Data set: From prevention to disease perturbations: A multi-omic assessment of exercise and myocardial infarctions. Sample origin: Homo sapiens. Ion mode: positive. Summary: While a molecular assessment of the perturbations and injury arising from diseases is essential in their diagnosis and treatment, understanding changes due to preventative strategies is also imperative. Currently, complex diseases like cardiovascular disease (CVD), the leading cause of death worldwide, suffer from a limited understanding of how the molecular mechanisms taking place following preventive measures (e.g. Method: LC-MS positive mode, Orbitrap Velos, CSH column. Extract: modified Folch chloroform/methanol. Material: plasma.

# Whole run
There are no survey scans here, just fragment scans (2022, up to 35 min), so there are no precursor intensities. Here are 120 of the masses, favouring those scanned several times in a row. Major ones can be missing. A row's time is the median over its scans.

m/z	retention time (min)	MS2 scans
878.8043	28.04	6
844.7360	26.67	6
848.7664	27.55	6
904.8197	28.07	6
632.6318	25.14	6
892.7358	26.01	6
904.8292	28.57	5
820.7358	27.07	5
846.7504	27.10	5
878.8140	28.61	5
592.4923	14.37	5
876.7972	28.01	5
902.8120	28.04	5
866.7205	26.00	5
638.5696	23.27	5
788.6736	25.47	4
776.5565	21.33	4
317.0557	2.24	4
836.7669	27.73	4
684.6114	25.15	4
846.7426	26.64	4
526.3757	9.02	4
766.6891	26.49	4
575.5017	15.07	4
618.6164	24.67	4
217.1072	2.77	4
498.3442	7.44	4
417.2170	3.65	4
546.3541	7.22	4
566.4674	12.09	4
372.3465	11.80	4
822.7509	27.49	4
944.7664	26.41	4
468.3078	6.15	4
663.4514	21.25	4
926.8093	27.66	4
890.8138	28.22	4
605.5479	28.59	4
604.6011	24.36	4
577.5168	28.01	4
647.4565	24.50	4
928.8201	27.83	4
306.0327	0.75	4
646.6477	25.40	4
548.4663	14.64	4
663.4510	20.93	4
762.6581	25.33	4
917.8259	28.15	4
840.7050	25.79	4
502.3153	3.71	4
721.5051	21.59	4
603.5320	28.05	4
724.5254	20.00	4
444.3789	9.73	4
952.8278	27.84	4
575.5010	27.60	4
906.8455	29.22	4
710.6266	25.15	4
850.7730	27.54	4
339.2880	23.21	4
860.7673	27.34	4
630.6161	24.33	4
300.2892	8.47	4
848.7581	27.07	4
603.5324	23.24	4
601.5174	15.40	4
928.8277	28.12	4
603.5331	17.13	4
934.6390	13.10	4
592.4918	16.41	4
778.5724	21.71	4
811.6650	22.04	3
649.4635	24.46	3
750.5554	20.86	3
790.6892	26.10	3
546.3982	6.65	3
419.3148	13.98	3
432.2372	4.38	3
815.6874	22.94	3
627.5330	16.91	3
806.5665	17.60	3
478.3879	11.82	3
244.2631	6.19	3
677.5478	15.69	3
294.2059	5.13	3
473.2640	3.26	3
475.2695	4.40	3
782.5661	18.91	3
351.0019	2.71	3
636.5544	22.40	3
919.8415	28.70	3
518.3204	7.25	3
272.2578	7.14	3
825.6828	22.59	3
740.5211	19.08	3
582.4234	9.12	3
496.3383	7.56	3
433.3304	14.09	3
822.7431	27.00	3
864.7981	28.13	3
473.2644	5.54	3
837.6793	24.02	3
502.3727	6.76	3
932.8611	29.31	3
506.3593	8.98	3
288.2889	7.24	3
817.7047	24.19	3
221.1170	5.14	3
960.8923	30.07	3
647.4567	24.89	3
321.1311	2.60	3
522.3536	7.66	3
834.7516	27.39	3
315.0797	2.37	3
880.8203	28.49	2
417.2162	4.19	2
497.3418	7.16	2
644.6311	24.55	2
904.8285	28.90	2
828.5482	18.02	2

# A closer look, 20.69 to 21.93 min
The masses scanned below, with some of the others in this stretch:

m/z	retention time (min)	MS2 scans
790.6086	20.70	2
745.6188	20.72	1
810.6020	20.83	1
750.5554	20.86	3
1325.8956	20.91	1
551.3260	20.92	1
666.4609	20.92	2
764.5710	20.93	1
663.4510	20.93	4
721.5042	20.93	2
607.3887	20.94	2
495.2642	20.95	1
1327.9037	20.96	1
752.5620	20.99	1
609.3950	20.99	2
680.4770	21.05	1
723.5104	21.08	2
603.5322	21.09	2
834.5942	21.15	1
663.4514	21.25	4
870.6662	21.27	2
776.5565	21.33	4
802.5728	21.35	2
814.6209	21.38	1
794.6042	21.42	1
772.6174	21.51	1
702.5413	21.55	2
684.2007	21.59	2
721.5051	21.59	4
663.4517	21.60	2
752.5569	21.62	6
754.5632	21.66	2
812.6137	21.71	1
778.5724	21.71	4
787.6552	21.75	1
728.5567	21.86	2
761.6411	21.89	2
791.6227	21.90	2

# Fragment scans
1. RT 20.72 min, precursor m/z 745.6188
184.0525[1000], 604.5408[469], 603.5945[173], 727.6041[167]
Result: Likely the lipid SM 37:1;O2 (C42H85N2O6P, [M+H]+).
Peaks: 604.5408 C35H75NO4P+

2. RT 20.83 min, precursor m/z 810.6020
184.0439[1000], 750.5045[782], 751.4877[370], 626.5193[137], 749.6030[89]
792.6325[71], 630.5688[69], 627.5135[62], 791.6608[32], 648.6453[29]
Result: Tentative composition C46H85NO8P+. Some main peaks are unassigned, so the spectrum may be mixed.

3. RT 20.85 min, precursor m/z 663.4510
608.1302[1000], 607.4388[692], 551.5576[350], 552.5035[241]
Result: The ion is C42H64O4P+. This scan alone may not settle the call. Some main peaks are unassigned, so the spectrum may be mixed.

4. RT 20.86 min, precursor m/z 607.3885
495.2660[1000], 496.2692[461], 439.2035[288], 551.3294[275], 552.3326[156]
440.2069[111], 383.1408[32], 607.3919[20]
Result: Ion C38H56O4P+, likely [M+H]+ of C38H55O4P; structure open.
Peaks: 607.3919 C38H56O4P+ (precursor); 551.3294 C34H48O4P+ loss of C4H8; 495.2660 C30H40O4P+; 439.2035 C26H32O4P+
Chance of each structure for C38H55O4P [M+H]+: CC(C)(C)c1ccc(OP(=O)(Oc2ccc(C(C)(C)C)cc2C(C)(C)C)Oc2ccc(C(C)(C)C)cc2C(C)(C)C)cc1 (in silico) 20%; other 80%

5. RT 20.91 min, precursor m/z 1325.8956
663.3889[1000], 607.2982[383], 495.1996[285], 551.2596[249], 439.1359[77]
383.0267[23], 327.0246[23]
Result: Tentative composition C84H127O8P2+. This ion alone may not settle the call. Some main peaks are unassigned, so the spectrum may be mixed.

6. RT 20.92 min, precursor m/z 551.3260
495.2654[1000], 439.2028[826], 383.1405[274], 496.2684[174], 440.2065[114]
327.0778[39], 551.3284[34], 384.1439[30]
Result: Tentatively bis(2,4-ditert-butylphenyl) phenyl phosphate, CC(C)(C)c1ccc(OP(=O)(Oc2ccccc2)Oc2ccc(C(C)(C)C)cc2C(C)(C)C)c(C(C)(C)C)c1 or a related isomer (C34H47O4P, [M+H]+). Class: Organic phosphoric acids and derivatives.
Peaks: 551.3284 C34H48O4P+ (precursor); 495.2654 C30H40O4P+ loss of C4H8; 439.2028 C26H32O4P+; 383.1405 C22H24O4P+
Chance of each structure for C34H47O4P [M+H]+: bis(2,4-ditert-butylphenyl) phenyl phosphate, CC(C)(C)c1ccc(OP(=O)(Oc2ccccc2)Oc2ccc(C(C)(C)C)cc2C(C)(C)C)c(C(C)(C)C)c1 33%; other 67%

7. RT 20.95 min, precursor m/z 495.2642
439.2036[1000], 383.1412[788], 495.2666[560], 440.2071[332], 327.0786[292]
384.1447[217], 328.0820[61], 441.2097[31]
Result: The ion is C30H40O4P+.
Peaks: 495.2666 C30H40O4P+ (precursor); 439.2036 C26H32O4P+ loss of C4H8; 383.1412 C22H24O4P+; 327.0786 C18H16O4P+

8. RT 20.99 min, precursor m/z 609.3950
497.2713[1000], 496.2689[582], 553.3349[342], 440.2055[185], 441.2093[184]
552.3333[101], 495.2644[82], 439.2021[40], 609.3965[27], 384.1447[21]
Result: Tentative composition C38H56O4P+. What was isolated is the M+2 isotope of that ion.

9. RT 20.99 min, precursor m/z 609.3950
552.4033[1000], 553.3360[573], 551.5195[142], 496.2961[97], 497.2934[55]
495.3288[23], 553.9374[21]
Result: Tentative composition C38H56O4P+. What was isolated is the M+2 isotope of that ion.

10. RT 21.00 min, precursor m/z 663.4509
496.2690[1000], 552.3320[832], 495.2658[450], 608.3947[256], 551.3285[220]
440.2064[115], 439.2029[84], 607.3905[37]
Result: [M+H]+ of C42H63O4P, probably Tris(2,4-di-tert-butylphenyl)phosphate, CC(C)(C)c1ccc(OP(=O)(Oc2ccc(C(C)(C)C)cc2C(C)(C)C)Oc2ccc(C(C)(C)C)cc2C(C)(C)C)c(C(C)(C)C)c1.

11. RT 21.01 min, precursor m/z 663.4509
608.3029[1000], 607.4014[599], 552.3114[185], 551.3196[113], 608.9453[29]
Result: The ion is C42H64O4P+. This scan alone may not settle the call. Some main peaks are unassigned, so the spectrum may be mixed.

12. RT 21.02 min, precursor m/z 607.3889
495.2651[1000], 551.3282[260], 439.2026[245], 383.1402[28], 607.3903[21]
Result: Ion C38H56O4P+, likely [M+H]+ of C38H55O4P; structure open. Class: Organic phosphoric acids and derivatives.
Peaks: 607.3903 C38H56O4P+ (precursor); 551.3282 C34H48O4P+ loss of C4H8; 495.2651 C30H40O4P+; 439.2026 C26H32O4P+
Chance of each structure for C38H55O4P [M+H]+: CC(C)(C)c1ccc(OP(=O)(Oc2ccc(C(C)(C)C)cc2C(C)(C)C)Oc2ccc(C(C)(C)C)cc2C(C)(C)C)cc1 (in silico) 16%; (2-tert-butylphenyl) bis(2,4-ditert-butylphenyl) phosphate, CC(C)(C)c1ccc(OP(=O)(Oc2ccccc2C(C)(C)C)Oc2ccc(C(C)(C)C)cc2C(C)(C)C)c(C(C)(C)C)c1 4%; other 80%

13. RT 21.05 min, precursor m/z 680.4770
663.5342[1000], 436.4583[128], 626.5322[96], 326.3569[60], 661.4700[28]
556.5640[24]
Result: Tentative composition C42H67NO4P+. This ion alone may not settle the call. Some main peaks are unassigned, so the spectrum may be mixed.

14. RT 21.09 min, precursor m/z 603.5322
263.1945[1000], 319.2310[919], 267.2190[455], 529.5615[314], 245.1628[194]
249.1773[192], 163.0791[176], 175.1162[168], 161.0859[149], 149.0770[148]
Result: Tentative composition C39H71O4+. This scan alone may not settle the call. Some main peaks are unassigned, so the spectrum may be mixed.

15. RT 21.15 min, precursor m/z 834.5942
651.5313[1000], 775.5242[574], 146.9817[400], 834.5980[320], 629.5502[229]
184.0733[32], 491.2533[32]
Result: Tentative composition C46H86NNaO8P+.
Peaks: 834.5980 C46H86NNaO8P+ (precursor); 775.5242 C43H77NaO8P+ loss of C3H9N; 629.5502 C41H73O4+; 146.9817 C2H5NaO4P+

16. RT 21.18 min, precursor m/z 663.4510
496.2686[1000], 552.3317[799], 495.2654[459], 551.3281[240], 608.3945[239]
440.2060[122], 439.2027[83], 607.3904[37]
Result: [M+H]+ of C42H63O4P, probably Tris(2,4-di-tert-butylphenyl)phosphate, CC(C)(C)c1ccc(OP(=O)(Oc2ccc(C(C)(C)C)cc2C(C)(C)C)Oc2ccc(C(C)(C)C)cc2C(C)(C)C)c(C(C)(C)C)c1.

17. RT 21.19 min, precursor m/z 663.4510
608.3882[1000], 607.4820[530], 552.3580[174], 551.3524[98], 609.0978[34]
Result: The ion is C42H64O4P+. This scan alone may not settle the call. Some main peaks are unassigned, so the spectrum may be mixed.

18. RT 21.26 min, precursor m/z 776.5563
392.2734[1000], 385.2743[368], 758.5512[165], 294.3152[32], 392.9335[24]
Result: Tentative composition C45H79NO7P+. This scan alone may not settle the call.

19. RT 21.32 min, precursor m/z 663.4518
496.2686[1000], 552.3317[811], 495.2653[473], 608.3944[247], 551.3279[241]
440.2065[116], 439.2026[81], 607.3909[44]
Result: [M+H]+ of C42H63O4P, probably Tris(2,4-di-tert-butylphenyl)phosphate, CC(C)(C)c1ccc(OP(=O)(Oc2ccc(C(C)(C)C)cc2C(C)(C)C)Oc2ccc(C(C)(C)C)cc2C(C)(C)C)c(C(C)(C)C)c1.

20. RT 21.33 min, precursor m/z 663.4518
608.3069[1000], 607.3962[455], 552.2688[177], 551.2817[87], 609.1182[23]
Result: The ion is C42H64O4P+. This scan alone may not settle the call. Some main peaks are unassigned, so the spectrum may be mixed.

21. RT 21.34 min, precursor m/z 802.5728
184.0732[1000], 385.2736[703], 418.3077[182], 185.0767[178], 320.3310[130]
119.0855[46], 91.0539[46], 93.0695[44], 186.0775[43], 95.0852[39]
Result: The ion is C47H81NO7P+. Class: Glycerophospholipids.
Peaks: 418.3077 C22H45NO4P+; 385.2736 C25H37O3+; 320.3310 C22H42N+; 184.0732 C5H15NO4P+; 119.0855 C9H11+; 93.0695 C7H9+; 91.0539 C7H7+

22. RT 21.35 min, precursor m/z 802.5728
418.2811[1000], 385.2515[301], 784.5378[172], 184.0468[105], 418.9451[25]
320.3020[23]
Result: The ion is C47H81NO7P+. This scan alone may not settle the call.

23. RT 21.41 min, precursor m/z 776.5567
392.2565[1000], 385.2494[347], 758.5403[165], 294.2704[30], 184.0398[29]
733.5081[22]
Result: Likely the lipid PE 40:5 (C45H80NO8P, [M+H-H2O]+). This scan alone may not settle the call.
Peaks: 385.2494 C21H38O4P+

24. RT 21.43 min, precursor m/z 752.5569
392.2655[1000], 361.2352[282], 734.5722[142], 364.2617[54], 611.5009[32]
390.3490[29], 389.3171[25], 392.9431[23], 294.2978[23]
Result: Tentative composition C43H79NO7P+.

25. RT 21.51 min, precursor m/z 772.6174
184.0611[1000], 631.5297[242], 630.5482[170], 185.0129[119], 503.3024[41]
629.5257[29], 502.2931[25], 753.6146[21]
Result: Ion C44H87NO7P+, likely [M+H]+ of C44H86NO7P; structure open. Class: Glycerophospholipids. This scan alone may not settle the call.
Peaks: 184.0611 C8H10NO4+

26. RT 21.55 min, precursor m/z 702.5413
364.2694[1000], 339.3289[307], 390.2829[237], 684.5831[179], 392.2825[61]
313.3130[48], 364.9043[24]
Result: The ion is C39H77NO7P+. This scan alone may not settle the call.

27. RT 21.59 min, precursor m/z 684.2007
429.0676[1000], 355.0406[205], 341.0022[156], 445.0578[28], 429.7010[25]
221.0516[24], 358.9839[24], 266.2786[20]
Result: Reads as siloxane background ion. This scan alone may not settle the call.

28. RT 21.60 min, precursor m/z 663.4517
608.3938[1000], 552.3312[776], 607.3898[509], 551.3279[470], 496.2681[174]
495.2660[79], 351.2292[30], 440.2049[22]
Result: Tentative composition C42H64O4P+.

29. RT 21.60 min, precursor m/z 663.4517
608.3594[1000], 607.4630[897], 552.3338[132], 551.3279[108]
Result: Tentative composition C42H64O4P+. This scan alone may not settle the call.
Peaks: 552.3338 C34H49O4P+•; 551.3279 C34H48O4P+

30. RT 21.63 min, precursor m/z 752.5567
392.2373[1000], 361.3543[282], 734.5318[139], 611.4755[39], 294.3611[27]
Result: Tentative composition C43H79NO7P+. This scan alone may not settle the call.

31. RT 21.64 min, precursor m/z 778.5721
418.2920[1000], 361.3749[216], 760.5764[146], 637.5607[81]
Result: The ion is C45H81NO7P+. This scan alone may not settle the call.

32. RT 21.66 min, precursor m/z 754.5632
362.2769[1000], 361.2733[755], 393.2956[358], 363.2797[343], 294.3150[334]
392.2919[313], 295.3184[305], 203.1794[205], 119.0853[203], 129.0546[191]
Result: Small ions: 129.0546 C6H9O3+, 119.0853 C9H11+.

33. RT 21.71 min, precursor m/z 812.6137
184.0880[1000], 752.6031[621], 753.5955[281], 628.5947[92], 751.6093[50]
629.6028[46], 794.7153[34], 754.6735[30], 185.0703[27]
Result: Tentative composition C46H87NO8P+. This scan alone may not settle the call.

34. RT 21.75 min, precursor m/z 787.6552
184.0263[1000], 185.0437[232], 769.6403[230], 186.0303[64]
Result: Tentative composition C45H90N2O6P+. What was isolated is the M+2 isotope of that ion.

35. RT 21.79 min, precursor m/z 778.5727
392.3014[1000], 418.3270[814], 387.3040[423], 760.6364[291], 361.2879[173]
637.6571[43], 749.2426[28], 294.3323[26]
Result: The ion is C45H81NO7P+. This scan alone may not settle the call.

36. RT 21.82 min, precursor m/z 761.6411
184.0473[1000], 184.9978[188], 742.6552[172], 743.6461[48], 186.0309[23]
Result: Tentative composition C43H88N2O6P+. What was isolated is the M+2 isotope of that ion.

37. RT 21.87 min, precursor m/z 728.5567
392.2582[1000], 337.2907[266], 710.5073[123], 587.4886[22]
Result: A weak lead: PE 36:1, C41H80NO8P, [M+H-H2O]+. This scan alone may not settle the call.
Peaks: 392.2582 C26H34NO2+

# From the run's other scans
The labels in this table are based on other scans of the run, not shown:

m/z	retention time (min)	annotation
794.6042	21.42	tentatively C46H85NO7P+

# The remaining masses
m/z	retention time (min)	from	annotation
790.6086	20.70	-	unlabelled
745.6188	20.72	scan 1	likely SM 37:1;O2, C42H85N2O6P [M+H]+
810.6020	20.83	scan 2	tentatively C46H85NO8P+ (the spectrum may be mixed)
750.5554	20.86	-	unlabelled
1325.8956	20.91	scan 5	tentatively C84H127O8P2+ (the spectrum may be mixed)
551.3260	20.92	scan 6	tentatively bis(2,4-ditert-butylphenyl) phenyl phosphate or an isomer, C34H47O4P [M+H]+, usually a lab contaminant
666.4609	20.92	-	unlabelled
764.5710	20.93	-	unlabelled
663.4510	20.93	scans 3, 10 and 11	likely Tris(2,4-di-tert-butylphenyl)phosphate, C42H63O4P [M+H]+, usually a lab contaminant
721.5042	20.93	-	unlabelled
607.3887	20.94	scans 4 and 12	probably C38H55O4P [M+H]+
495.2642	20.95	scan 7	C30H40O4P+
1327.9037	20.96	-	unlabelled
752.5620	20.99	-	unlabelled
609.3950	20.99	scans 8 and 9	perhaps an isotope peak of C38H56O4P+
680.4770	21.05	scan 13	tentatively C42H67NO4P+ (the spectrum may be mixed)
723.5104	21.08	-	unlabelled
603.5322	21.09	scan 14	tentatively C39H71O4+ (the spectrum may be mixed)
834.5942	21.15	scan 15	tentatively C46H86NNaO8P+
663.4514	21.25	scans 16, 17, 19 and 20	likely Tris(2,4-di-tert-butylphenyl)phosphate, C42H63O4P [M+H]+, usually a lab contaminant
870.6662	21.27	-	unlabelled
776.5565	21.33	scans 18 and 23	likely PE 40:5, C45H80NO8P [M+H-H2O]+
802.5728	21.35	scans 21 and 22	C47H81NO7P+
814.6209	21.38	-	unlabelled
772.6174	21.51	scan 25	probably C44H86NO7P [M+H]+
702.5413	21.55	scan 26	probably C39H77NO7P+
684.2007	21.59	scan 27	probably a siloxane background ion
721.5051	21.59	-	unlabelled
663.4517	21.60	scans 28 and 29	tentatively C42H64O4P+
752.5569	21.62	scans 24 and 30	tentatively C43H79NO7P+
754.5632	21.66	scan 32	unlabelled
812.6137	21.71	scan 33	tentatively C46H87NO8P+
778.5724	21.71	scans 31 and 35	probably C45H81NO7P+
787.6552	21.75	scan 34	perhaps an isotope peak of C45H90N2O6P+
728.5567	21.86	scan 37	tentatively PE 36:1, C41H80NO8P [M+H-H2O]+
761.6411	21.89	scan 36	perhaps an isotope peak of C43H88N2O6P+
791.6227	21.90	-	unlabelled